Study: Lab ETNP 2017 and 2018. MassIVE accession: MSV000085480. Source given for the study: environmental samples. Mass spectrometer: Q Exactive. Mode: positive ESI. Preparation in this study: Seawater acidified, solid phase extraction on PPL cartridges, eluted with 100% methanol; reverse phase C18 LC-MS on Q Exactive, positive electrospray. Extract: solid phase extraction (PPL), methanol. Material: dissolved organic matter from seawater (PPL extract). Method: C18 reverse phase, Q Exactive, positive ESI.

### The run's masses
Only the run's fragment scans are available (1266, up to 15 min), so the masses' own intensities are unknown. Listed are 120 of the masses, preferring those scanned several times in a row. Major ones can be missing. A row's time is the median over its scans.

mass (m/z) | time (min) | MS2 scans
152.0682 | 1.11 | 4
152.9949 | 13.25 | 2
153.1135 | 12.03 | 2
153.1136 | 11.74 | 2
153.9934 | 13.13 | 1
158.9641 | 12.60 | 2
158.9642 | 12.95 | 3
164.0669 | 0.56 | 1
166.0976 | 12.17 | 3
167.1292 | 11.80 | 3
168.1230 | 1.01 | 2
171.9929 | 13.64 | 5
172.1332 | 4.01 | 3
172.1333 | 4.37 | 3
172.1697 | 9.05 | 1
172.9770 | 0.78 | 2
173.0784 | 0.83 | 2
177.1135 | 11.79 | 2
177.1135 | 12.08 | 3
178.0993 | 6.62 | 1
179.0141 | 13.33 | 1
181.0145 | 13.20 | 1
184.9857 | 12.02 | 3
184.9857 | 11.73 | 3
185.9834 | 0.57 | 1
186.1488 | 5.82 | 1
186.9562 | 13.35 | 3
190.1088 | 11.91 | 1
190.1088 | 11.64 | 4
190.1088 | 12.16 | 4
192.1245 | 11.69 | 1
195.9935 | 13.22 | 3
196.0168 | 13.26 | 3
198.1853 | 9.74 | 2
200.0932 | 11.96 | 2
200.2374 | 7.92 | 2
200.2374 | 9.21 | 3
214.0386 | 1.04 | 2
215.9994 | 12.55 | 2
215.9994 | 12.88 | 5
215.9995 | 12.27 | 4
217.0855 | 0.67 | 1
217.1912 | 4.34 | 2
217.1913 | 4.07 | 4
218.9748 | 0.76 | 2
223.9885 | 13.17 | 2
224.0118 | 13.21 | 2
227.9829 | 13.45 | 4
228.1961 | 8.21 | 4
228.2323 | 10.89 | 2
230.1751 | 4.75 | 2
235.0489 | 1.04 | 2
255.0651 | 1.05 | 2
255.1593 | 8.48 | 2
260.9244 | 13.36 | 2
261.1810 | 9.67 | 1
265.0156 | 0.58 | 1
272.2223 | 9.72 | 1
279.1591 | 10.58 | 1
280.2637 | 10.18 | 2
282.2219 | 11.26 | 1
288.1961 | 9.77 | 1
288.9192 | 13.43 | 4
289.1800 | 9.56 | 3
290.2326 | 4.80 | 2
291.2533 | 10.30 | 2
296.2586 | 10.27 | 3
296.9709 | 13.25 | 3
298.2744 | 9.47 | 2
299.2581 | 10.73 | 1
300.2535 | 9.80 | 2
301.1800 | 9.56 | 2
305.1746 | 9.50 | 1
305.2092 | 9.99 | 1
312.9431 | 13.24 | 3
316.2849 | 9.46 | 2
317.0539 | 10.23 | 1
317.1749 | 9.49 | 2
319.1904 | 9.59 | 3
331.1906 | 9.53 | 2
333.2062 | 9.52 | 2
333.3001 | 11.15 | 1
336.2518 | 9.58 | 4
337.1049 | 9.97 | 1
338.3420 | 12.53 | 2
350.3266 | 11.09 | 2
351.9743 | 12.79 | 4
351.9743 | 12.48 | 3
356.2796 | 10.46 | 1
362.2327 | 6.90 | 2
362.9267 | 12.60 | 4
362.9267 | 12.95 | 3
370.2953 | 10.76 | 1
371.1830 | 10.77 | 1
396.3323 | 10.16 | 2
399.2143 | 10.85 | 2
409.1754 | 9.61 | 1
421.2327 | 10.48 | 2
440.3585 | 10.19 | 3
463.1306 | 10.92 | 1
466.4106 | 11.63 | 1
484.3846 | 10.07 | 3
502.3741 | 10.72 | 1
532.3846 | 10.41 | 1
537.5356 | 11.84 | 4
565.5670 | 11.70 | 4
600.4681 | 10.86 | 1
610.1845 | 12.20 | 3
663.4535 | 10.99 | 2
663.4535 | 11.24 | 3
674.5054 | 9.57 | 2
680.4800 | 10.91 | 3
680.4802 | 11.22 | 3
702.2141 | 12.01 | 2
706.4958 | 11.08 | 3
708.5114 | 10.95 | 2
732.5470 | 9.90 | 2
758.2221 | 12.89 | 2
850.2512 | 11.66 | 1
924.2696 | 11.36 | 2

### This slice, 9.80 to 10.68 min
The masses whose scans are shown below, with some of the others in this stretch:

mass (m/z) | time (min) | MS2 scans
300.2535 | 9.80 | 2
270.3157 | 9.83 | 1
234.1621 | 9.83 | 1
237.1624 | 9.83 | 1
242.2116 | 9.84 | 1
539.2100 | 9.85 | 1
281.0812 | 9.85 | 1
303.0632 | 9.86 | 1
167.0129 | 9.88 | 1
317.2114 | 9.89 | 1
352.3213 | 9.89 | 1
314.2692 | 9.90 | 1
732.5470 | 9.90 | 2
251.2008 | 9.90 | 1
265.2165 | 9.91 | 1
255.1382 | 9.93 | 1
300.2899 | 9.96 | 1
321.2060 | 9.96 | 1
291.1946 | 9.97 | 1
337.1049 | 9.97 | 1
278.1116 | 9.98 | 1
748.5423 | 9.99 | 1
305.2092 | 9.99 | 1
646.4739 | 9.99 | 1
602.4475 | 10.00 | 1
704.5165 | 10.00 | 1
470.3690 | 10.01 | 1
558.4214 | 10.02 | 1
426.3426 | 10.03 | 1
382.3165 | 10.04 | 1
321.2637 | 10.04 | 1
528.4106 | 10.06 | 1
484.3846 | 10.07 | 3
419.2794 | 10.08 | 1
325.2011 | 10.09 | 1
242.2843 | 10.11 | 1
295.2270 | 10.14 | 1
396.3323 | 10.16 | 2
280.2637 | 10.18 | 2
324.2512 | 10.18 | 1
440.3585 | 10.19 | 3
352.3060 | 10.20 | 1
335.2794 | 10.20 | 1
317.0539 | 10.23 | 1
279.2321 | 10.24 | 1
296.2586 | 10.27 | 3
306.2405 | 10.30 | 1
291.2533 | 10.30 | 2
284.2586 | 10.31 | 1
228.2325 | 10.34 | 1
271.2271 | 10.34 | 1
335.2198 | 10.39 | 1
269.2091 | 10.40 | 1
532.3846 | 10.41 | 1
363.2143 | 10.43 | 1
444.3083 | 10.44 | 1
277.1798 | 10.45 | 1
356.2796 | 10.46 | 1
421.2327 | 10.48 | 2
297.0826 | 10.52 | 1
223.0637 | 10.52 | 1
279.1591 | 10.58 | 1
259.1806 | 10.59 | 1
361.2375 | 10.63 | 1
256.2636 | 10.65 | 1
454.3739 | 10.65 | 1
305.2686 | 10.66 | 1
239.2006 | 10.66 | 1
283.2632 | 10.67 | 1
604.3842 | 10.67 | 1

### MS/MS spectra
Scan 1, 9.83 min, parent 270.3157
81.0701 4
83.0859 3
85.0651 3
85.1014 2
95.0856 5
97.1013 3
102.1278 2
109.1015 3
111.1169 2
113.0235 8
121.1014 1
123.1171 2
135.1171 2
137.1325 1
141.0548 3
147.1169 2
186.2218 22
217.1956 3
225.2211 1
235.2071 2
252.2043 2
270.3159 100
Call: Ion formula C18H40N+; adduct and structure open.

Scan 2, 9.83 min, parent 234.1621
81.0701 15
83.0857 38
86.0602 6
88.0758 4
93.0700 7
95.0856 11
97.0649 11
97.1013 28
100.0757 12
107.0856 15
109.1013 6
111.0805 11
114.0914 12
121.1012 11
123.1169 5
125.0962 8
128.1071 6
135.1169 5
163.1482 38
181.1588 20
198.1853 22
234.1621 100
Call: Tentative composition C12H25ClNO+. Confidence 0.79.
Assigned peaks:
234.1621 C12H25ClNO+ precursor
198.1853 C12H24NO+
128.1071 C7H14NO+
125.0962 C8H13O+
123.1169 C9H15+
121.1012 C9H13+
114.0914 C6H12NO+
111.0805 C7H11O+
109.1013 C8H13+
107.0856 C8H11+
100.0757 C5H10NO+
97.1013 C7H13+
97.0649 C6H9O+
95.0856 C7H11+
93.0700 C7H9+
88.0758 C4H10NO+
86.0602 C4H8NO+
83.0857 C6H11+
81.0701 C6H9+

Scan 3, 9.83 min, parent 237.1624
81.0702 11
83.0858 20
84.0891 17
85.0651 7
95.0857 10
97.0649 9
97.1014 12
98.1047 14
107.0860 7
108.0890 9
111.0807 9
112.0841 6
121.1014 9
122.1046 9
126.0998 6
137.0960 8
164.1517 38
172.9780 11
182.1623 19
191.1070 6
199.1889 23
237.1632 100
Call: Low-mass fragments fit 121.1014 C9H13+, 107.0860 C8H11+, 97.1014 C7H13+, 95.0857 C7H11+, 83.0858 C6H11+, 81.0702 C6H9+.

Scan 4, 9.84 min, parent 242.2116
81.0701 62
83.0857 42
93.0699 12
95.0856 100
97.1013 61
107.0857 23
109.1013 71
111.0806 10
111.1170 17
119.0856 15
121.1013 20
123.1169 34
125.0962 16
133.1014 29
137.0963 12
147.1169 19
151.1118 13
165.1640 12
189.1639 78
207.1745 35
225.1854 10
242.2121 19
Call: Ion formula C14H28NO2+; adduct and structure open. Confidence 1.00.
Assigned peaks:
242.2121 C14H28NO2+ precursor
225.1854 C14H25O2+
207.1745 C14H23O+
189.1639 C14H21+
165.1640 C12H21+
147.1169 C11H15+
133.1014 C10H13+
125.0962 C8H13O+
123.1169 C9H15+
121.1013 C9H13+
119.0856 C9H11+
111.1170 C8H15+
111.0806 C7H11O+
109.1013 C8H13+
107.0857 C8H11+
97.1013 C7H13+
95.0856 C7H11+
93.0699 C7H9+
83.0857 C6H11+
81.0701 C6H9+

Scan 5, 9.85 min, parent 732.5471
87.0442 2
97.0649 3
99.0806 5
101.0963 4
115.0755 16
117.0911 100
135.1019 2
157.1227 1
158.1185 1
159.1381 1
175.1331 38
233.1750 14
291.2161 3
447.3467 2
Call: [M+NH4]+ of C36H74O13, probably PPG (12), CC(O)COC(C)COC(C)COC(C)COC(C)COC(C)COC(C)COC(C)COC(C)COC(C)COC(C)COC(C)CO. Confidence 0.89. Class: Organooxygen compounds.
Candidates for C36H74O13 [M+NH4]+, with the chance of each:
PPG (12), CC(O)COC(C)COC(C)COC(C)COC(C)COC(C)COC(C)COC(C)COC(C)COC(C)COC(C)COC(C)CO (89%)
not listed (11%)
Assigned peaks:
233.1750 C12H25O4+
175.1331 C9H19O3+
117.0911 C6H13O2+
115.0755 C6H11O2+
101.0963 C6H13O+
99.0806 C6H11O+

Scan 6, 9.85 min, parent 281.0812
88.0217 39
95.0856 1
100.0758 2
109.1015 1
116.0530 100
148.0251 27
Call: [M+H]+ of C10H20N2OS3, probably S-(diethylcarbamothioylsulfanyl) N,N-diethylcarbamothioate, CCN(CC)C(=O)SSC(=S)N(CC)CC. Confidence 0.73.
Candidates for C10H20N2OS3 [M+H]+, with the chance of each:
S-(diethylcarbamothioylsulfanyl) N,N-diethylcarbamothioate, CCN(CC)C(=O)SSC(=S)N(CC)CC (73%)
not listed (27%)
Assigned peaks:
148.0251 C5H10NS2+ from *SC(=S)N(CC)CC
116.0530 C5H10NS+ from *C(=S)N(CC)CC
88.0217 C3H6NS+

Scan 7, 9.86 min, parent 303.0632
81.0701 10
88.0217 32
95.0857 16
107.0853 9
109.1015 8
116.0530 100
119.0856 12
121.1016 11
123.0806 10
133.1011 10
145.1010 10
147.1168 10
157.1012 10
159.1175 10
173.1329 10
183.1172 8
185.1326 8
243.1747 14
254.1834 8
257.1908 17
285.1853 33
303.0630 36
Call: Elutes with scan 6, and together they fit one molecule, C10H20N2OS3, as [M+H]+ there and [M+Na]+ here. Tentatively S-(diethylcarbamothioylsulfanyl) N,N-diethylcarbamothioate, CCN(CC)C(=O)SSC(=S)N(CC)CC (C10H20N2OS3, [M+Na]+). Another ion of the same compound would help confirm this. Confidence 0.68.
Assigned peaks:
303.0630 C10H20N2NaOS3+ precursor
183.1172 C9H20NaS+
133.1011 C10H13+
123.0806 C8H11O+
121.1016 C9H13+
119.0856 C9H11+
116.0530 C5H10NS+
109.1015 C8H13+
107.0853 C8H11+
95.0857 C7H11+
88.0217 C3H6NS+
81.0701 C6H9+

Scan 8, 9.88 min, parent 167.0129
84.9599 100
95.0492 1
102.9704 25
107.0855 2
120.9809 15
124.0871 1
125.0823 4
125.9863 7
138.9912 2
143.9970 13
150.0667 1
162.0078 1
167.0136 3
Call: Likely inorganic or metal-containing ion. Confidence 0.80.

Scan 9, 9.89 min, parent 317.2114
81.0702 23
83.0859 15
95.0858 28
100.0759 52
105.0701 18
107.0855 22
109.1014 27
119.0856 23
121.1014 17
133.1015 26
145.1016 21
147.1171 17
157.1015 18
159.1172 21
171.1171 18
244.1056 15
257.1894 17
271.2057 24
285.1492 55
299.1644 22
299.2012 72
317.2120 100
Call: Ion formula C20H29O3+; adduct and structure open. Confidence 1.00.
Assigned peaks:
317.2120 C20H29O3+ precursor
299.2012 C20H27O2+
271.2057 C19H27O+
257.1894 C18H25O+
171.1171 C13H15+
159.1172 C12H15+
157.1015 C12H13+
147.1171 C11H15+
145.1016 C11H13+
133.1015 C10H13+
121.1014 C9H13+
119.0856 C9H11+
109.1014 C8H13+
107.0855 C8H11+
105.0701 C8H9+
95.0858 C7H11+
83.0859 C6H11+
81.0702 C6H9+

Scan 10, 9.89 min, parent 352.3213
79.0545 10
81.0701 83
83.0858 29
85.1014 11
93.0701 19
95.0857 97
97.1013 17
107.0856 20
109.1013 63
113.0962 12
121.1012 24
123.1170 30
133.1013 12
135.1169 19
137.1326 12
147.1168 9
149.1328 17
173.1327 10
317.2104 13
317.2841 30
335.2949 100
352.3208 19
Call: Tentatively the lipid FA 22:3 (C22H38O2, [M+NH4]+). Confidence 0.54.
Assigned peaks:
352.3208 C22H42NO2+ precursor
335.2949 C22H39O2+
317.2841 C22H37O+
173.1327 C13H17+
149.1328 C11H17+
147.1168 C11H15+
137.1326 C10H17+
135.1169 C10H15+
133.1013 C10H13+
123.1170 C9H15+
121.1012 C9H13+
113.0962 C7H13O+
109.1013 C8H13+
107.0856 C8H11+
97.1013 C7H13+
95.0857 C7H11+
93.0701 C7H9+
85.1014 C6H13+
83.0858 C6H11+
81.0701 C6H9+
79.0545 C6H7+

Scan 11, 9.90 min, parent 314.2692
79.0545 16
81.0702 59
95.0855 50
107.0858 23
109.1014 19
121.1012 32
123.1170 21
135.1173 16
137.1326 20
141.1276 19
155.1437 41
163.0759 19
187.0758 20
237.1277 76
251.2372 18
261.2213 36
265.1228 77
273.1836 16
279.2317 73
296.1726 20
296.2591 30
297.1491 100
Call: Ion formula C18H36NO3+; adduct and structure open. Confidence 0.99.
Assigned peaks:
296.2591 C18H34NO2+
279.2317 C18H31O2+
261.2213 C18H29O+
251.2372 C17H31O+
155.1437 C10H19O+
141.1276 C9H17O+
137.1326 C10H17+
135.1173 C10H15+
123.1170 C9H15+
121.1012 C9H13+
109.1014 C8H13+
107.0858 C8H11+
95.0855 C7H11+
81.0702 C6H9+
79.0545 C6H7+

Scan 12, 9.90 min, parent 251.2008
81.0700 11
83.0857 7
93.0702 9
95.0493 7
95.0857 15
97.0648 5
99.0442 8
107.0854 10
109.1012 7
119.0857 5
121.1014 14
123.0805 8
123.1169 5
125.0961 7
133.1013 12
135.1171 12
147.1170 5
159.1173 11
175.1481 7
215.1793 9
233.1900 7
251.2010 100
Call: Ion formula C16H27O2+; adduct and structure open. Confidence 1.00.
Assigned peaks:
251.2010 C16H27O2+ precursor
233.1900 C16H25O+
215.1793 C16H23+
175.1481 C13H19+
147.1170 C11H15+
135.1171 C10H15+
133.1013 C10H13+
125.0961 C8H13O+
123.1169 C9H15+
123.0805 C8H11O+
121.1014 C9H13+
119.0857 C9H11+
109.1012 C8H13+
107.0854 C8H11+
99.0442 C5H7O2+
97.0648 C6H9O+
95.0857 C7H11+
95.0493 C6H7O+
93.0702 C7H9+
83.0857 C6H11+
81.0700 C6H9+

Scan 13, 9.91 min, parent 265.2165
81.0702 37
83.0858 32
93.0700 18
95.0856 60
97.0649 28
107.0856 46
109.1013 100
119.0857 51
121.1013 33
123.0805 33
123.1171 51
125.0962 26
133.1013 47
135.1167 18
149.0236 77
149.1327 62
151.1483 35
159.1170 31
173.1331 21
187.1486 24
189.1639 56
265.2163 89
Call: Ion formula C17H29O2+; adduct and structure open. Confidence 0.99.
Assigned peaks:
265.2163 C17H29O2+ precursor
189.1639 C14H21+
187.1486 C14H19+
151.1483 C11H19+
149.1327 C11H17+
135.1167 C10H15+
133.1013 C10H13+
125.0962 C8H13O+
123.1171 C9H15+
123.0805 C8H11O+
121.1013 C9H13+
119.0857 C9H11+
109.1013 C8H13+
107.0856 C8H11+
97.0649 C6H9O+
95.0856 C7H11+
93.0700 C7H9+
83.0858 C6H11+
81.0702 C6H9+

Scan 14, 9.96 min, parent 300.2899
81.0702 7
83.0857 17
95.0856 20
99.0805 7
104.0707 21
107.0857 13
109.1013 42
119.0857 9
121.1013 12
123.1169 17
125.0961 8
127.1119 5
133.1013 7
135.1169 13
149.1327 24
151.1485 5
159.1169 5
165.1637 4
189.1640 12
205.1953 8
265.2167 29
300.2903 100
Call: Ion C18H38NO2+, likely [M+H]+ of C18H37NO2; structure open. Confidence 0.74.
Assigned peaks:
300.2903 C18H38NO2+ precursor
205.1953 C15H25+
151.1485 C11H19+
149.1327 C11H17+
135.1169 C10H15+
133.1013 C10H13+
127.1119 C8H15O+
125.0961 C8H13O+
123.1169 C9H15+
121.1013 C9H13+
119.0857 C9H11+
109.1013 C8H13+
107.0857 C8H11+
104.0707 C4H10NO2+
99.0805 C6H11O+
95.0856 C7H11+
83.0857 C6H11+
81.0702 C6H9+

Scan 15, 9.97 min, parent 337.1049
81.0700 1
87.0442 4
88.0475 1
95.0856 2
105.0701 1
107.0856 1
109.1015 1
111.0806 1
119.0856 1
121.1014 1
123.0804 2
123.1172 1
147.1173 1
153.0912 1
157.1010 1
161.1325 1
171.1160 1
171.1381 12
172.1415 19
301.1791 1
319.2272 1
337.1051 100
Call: Tentative composition C18H18NaO5+. This scan alone may not settle the call.

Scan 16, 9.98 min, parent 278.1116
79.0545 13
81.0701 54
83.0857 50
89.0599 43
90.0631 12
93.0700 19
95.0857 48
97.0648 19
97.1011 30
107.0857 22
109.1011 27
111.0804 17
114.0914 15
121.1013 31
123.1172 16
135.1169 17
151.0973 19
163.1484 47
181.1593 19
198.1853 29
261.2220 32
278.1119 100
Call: Tentative composition C12H25BrNO+. This scan alone may not settle the call. Confidence 0.69.
Candidates for C12H24BrNO [M+H]+, with the chance of each:
12-bromododecanamide, NC(=O)CCCCCCCCCCCBr (24%)
not listed (76%)
Assigned peaks:
278.1119 C12H25BrNO+ precursor
198.1853 C12H24NO+
135.1169 C10H15+
123.1172 C9H15+
121.1013 C9H13+
114.0914 C6H12NO+
111.0804 C7H11O+
109.1011 C8H13+
107.0857 C8H11+
97.1011 C7H13+
97.0648 C6H9O+
95.0857 C7H11+
93.0700 C7H9+
83.0857 C6H11+
81.0701 C6H9+
79.0545 C6H7+

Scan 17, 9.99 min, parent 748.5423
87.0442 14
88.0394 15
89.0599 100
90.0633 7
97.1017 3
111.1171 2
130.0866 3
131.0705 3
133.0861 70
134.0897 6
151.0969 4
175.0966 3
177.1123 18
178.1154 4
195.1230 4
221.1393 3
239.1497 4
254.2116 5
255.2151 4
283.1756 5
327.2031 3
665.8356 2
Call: Ion C36H78NO14+, likely [M+NH4]+ of C36H74O14; structure open. Confidence 0.75. Class: Organooxygen compounds.
Candidates for C36H74O14 [M+NH4]+, with the chance of each:
CCCCCCCCCCOCCOCCOCCOCCOCCOCCOCCOCCOCCOCCOCCOCCOCCO (48%)
not listed (52%)
Assigned peaks:
283.1756 C12H27O7+
254.2116 C15H28NO2+
195.1230 C8H19O5+
177.1123 C8H17O4+
151.0969 C6H15O4+
133.0861 C6H13O3+
89.0599 C4H9O2+
87.0442 C4H7O2+

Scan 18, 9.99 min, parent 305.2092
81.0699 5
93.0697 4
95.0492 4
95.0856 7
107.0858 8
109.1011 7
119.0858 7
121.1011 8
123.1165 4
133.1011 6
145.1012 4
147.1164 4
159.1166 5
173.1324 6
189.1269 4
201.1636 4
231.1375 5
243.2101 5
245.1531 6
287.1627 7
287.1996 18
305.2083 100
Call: Ion C17H30NaO3+, likely [M+Na]+ of C17H30O3; structure open. Another ion of the same compound would help confirm this. Confidence 0.75.
Assigned peaks:
305.2083 C17H30NaO3+ precursor
201.1636 C15H21+
159.1166 C12H15+
147.1164 C11H15+
145.1012 C11H13+
133.1011 C10H13+
123.1165 C9H15+
121.1011 C9H13+
119.0858 C9H11+
109.1011 C8H13+
107.0858 C8H11+
95.0856 C7H11+
95.0492 C6H7O+
93.0697 C7H9+
81.0699 C6H9+

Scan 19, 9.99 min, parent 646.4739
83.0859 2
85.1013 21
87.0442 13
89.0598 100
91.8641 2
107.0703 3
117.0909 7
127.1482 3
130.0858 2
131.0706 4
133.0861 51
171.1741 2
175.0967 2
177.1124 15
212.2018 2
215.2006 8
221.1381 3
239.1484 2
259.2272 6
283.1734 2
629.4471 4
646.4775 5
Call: Level 3: related to the [M+NH4]+ ion of Polidocanol, CCCCCCCCCCCCOCCOCCOCCOCCOCCOCCOCCOCCOCCO, with +CH2O2 (+46.0055 Da). So [M+NH4]+ of C31H64O12. The formula is firmer than the structure.
Assigned peaks:
646.4775 C31H68NO12+ precursor
629.4471 C31H65O12+
259.2272 C15H31O3+
239.1484 C10H23O6+
221.1381 C10H21O5+
215.2006 C13H27O2+
177.1124 C8H17O4+
175.0967 C8H15O4+
133.0861 C6H13O3+
131.0706 C6H11O3+
127.1482 C9H19+
117.0909 C6H13O2+
107.0703 C4H11O3+
89.0598 C4H9O2+
87.0442 C4H7O2+
85.1013 C6H13+
83.0859 C6H11+

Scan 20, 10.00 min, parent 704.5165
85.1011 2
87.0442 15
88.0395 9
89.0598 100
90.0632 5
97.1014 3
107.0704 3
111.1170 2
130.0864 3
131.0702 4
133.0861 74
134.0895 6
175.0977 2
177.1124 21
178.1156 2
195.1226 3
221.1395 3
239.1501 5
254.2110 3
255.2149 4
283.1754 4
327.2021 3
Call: [M+NH4]+ of C34H70O13; a weak lead is CCCCCCCCCCOCCOCCOCCOCCOCCOCCOCCOCCOCCOCCOCCOCCO or something close to it. Confidence 0.51. Class: Organooxygen compounds.
Assigned peaks:
239.1501 C10H23O6+
177.1124 C8H17O4+
133.0861 C6H13O3+
131.0702 C6H11O3+
89.0598 C4H9O2+
87.0442 C4H7O2+

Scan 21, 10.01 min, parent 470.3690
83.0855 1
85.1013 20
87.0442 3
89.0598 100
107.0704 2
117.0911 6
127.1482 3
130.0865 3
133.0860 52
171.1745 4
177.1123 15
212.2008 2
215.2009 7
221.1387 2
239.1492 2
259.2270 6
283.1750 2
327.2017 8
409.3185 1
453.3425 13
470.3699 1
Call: Tentatively CCCCCCCCCOCCOCCOCCOCCOCCOCCOCCO (C23H48O8, [M+NH4]+). Confidence 0.62. Class: Organooxygen compounds.
Candidates for C23H48O8 [M+NH4]+, with the chance of each:
CCCCCCCCCOCCOCCOCCOCCOCCOCCOCCO (62%)
not listed (38%)
Assigned peaks:
470.3699 C23H52NO8+ precursor
453.3425 C23H49O8+
327.2017 C14H31O8+
215.2009 C13H27O2+
177.1123 C8H17O4+
133.0860 C6H13O3+
117.0911 C6H13O2+
89.0598 C4H9O2+
85.1013 C6H13+

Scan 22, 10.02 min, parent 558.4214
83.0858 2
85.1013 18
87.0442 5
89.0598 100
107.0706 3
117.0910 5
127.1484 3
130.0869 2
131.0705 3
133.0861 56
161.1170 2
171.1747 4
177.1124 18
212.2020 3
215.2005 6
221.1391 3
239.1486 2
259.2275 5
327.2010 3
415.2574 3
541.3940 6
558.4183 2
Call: Tentatively CCCCCCCCCOCCOCCOCCOCCOCCOCCOCCOCCOCCO (C27H56O10, [M+NH4]+). Confidence 0.70. Class: Organooxygen compounds.
Candidates for C27H56O10 [M+NH4]+, with the chance of each:
CCCCCCCCCOCCOCCOCCOCCOCCOCCOCCOCCOCCO (70%)
not listed (30%)
Assigned peaks:
558.4183 C27H60NO10+ precursor
541.3940 C27H57O10+
259.2275 C15H31O3+
215.2005 C13H27O2+
177.1124 C8H17O4+
171.1747 C11H23O+
133.0861 C6H13O3+
117.0910 C6H13O2+
89.0598 C4H9O2+
87.0442 C4H7O2+
85.1013 C6H13+

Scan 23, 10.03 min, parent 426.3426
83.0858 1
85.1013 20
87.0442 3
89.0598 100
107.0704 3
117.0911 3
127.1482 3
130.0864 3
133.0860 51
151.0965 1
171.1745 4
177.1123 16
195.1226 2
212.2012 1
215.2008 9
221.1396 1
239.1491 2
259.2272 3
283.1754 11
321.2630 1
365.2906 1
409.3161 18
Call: Tentatively CCCCCCCCCOCCOCCOCCOCCOCCOCCO (C21H44O7, [M+NH4]+). Confidence 0.66.
Candidates for C21H44O7 [M+NH4]+, with the chance of each:
CCCCCCCCCOCCOCCOCCOCCOCCOCCO (66%)
not listed (34%)
Assigned peaks:
409.3161 C21H45O7+
283.1754 C12H27O7+
215.2008 C13H27O2+
177.1123 C8H17O4+
133.0860 C6H13O3+
89.0598 C4H9O2+
85.1013 C6H13+

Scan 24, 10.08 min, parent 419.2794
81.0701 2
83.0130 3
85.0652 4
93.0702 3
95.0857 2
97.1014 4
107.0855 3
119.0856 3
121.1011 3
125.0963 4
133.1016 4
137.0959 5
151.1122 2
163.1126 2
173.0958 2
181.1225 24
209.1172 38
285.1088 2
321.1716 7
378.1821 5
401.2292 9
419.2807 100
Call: Likely smenopyrone, CCc1oc(C(C)C(O)C(C)C2=C(C)C(=O)C(C)C(C(C)CC)O2)c(C)c(=O)c1C or a close isomer (C25H38O5, [M+H]+). Confidence 0.75. Class: Prenol lipids.
Candidates for C25H38O5 [M+H]+, with the chance of each:
smenopyrone, CCc1oc(C(C)C(O)C(C)C2=C(C)C(=O)C(C)C(C(C)CC)O2)c(C)c(=O)c1C (38%)
not listed (62%)
Assigned peaks:
419.2807 C25H39O5+ precursor
209.1172 C12H17O3+
181.1225 C11H17O2+
173.0958 C12H13O+
163.1126 C11H15O+
151.1122 C10H15O+
137.0959 C9H13O+
133.1016 C10H13+
125.0963 C8H13O+
121.1011 C9H13+
119.0856 C9H11+
107.0855 C8H11+
97.1014 C7H13+
95.0857 C7H11+
93.0702 C7H9+
85.0652 C5H9O+
83.0130 C4H3O2+
81.0701 C6H9+

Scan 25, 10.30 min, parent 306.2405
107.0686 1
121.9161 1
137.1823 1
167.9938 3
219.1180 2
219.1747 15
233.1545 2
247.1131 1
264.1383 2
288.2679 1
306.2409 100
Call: Ion formula C17H33NNaO2+; adduct and structure open. Another ion of the same compound would help confirm this. Confidence 0.98.
Assigned peaks:
306.2409 C17H33NNaO2+ precursor
219.1747 C15H23O+

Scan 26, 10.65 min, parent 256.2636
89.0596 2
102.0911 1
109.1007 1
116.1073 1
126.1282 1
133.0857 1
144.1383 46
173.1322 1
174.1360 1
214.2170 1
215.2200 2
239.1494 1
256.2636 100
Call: Ion C16H34NO+, likely [M+H]+ of C16H33NO; structure open. Confidence 0.93. Class: Fatty Acyls.
Candidates for C16H33NO [M+H]+, with the chance of each:
N-octyloctanamide, CCCCCCCCNC(=O)CCCCCCC (17%)
N-(6-methylheptyl)octanamide, CCCCCCCC(=O)NCCCCCC(C)C (3%)
not listed (80%)
Assigned peaks:
256.2636 C16H34NO+ precursor
144.1383 C8H18NO+

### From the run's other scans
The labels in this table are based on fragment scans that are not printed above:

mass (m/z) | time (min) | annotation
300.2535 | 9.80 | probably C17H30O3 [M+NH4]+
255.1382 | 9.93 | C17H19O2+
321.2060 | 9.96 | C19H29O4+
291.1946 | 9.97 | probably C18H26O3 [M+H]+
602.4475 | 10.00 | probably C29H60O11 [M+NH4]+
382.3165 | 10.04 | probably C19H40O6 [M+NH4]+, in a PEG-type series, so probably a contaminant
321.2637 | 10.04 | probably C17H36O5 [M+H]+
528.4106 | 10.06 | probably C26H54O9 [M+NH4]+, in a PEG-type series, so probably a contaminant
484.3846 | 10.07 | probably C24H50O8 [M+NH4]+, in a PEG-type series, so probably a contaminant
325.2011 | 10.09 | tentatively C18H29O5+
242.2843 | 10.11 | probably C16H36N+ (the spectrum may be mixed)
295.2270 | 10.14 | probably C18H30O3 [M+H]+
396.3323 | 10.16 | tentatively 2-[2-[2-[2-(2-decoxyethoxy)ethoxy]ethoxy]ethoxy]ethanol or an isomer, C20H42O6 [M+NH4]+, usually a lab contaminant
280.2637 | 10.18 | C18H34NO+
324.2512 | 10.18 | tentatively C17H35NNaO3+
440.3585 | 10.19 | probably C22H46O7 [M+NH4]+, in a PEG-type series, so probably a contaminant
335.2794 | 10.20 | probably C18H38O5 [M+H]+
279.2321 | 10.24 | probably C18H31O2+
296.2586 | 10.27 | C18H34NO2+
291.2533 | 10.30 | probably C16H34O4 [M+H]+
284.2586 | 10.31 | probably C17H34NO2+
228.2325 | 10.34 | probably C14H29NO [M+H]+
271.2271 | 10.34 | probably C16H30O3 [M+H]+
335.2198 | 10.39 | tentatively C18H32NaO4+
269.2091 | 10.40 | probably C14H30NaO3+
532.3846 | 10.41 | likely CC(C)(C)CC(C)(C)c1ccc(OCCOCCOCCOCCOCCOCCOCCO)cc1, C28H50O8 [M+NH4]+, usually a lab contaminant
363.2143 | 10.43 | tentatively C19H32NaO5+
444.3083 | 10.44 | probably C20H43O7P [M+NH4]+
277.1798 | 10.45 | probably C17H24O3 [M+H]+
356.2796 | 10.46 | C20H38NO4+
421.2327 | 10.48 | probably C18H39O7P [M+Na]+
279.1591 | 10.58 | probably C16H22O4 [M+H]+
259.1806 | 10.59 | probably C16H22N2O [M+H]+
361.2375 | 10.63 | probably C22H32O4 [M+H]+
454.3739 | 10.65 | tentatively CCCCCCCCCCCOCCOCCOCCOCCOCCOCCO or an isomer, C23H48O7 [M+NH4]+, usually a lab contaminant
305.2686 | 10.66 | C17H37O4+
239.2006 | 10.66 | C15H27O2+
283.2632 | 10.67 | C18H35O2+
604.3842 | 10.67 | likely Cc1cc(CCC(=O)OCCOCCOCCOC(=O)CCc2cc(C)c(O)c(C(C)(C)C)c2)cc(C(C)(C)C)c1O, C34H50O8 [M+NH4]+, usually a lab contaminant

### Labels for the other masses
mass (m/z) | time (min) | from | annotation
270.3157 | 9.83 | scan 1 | probably C18H40N+
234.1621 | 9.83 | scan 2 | tentatively C12H25ClNO+
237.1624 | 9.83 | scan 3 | unknown
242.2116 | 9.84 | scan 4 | C14H28NO2+
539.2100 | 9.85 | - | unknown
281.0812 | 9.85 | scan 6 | likely S-(diethylcarbamothioylsulfanyl) N,N-diethylcarbamothioate, C10H20N2OS3 [M+H]+, usually a lab contaminant
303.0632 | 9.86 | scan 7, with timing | probably [M+Na]+ of the molecule that gives 281.0812 (C10H20N2OS3), usually a lab contaminant
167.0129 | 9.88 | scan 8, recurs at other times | probably an inorganic or metal-containing ion (perhaps background, or a peak's tail)
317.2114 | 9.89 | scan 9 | C20H29O3+
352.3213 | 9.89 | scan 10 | tentatively FA 22:3, C22H38O2 [M+NH4]+
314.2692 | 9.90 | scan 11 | C18H36NO3+
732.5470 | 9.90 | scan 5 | likely PPG (12), C36H74O13 [M+NH4]+, usually a lab contaminant
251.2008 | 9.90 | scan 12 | C16H27O2+
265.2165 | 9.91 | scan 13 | C17H29O2+
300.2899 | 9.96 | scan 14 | probably C18H37NO2 [M+H]+
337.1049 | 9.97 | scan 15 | tentatively C18H18NaO5+
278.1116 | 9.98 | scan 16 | tentatively C12H25BrNO+
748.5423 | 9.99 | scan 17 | probably C36H74O14 [M+NH4]+
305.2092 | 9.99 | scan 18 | probably C17H30O3 [M+Na]+
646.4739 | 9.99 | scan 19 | probably C31H64O12 [M+NH4]+
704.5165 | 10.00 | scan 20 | tentatively CCCCCCCCCCOCCOCCOCCOCCOCCOCCOCCOCCOCCOCCOCCOCCO or an isomer, C34H70O13 [M+NH4]+, usually a lab contaminant
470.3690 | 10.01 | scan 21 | tentatively CCCCCCCCCOCCOCCOCCOCCOCCOCCOCCO, C23H48O8 [M+NH4]+, usually a lab contaminant
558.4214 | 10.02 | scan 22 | tentatively CCCCCCCCCOCCOCCOCCOCCOCCOCCOCCOCCOCCO, C27H56O10 [M+NH4]+, usually a lab contaminant
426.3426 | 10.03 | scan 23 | tentatively CCCCCCCCCOCCOCCOCCOCCOCCOCCO, C21H44O7 [M+NH4]+, usually a lab contaminant
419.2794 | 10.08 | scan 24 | likely smenopyrone or an isomer, C25H38O5 [M+H]+
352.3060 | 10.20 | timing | probably [M+NH4]+ of the molecule that gives 335.2794 (C18H38O5)
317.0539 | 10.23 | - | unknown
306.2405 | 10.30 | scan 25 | probably C17H33NNaO2+
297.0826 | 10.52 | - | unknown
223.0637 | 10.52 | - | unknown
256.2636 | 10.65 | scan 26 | probably C16H33NO [M+H]+

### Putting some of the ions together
- At 9.85 min, 2 masses probably come from one molecule, likely S-(diethylcarbamothioylsulfanyl) N,N-diethylcarbamothioate (C10H20N2OS3), usually a lab contaminant: 281.0812 [M+H]+ and 303.0632 [M+Na]+.
- At 10.20 min, 2 masses probably come from one molecule, C18H38O5: 335.2794 [M+H]+ and 352.3060 [M+NH4]+.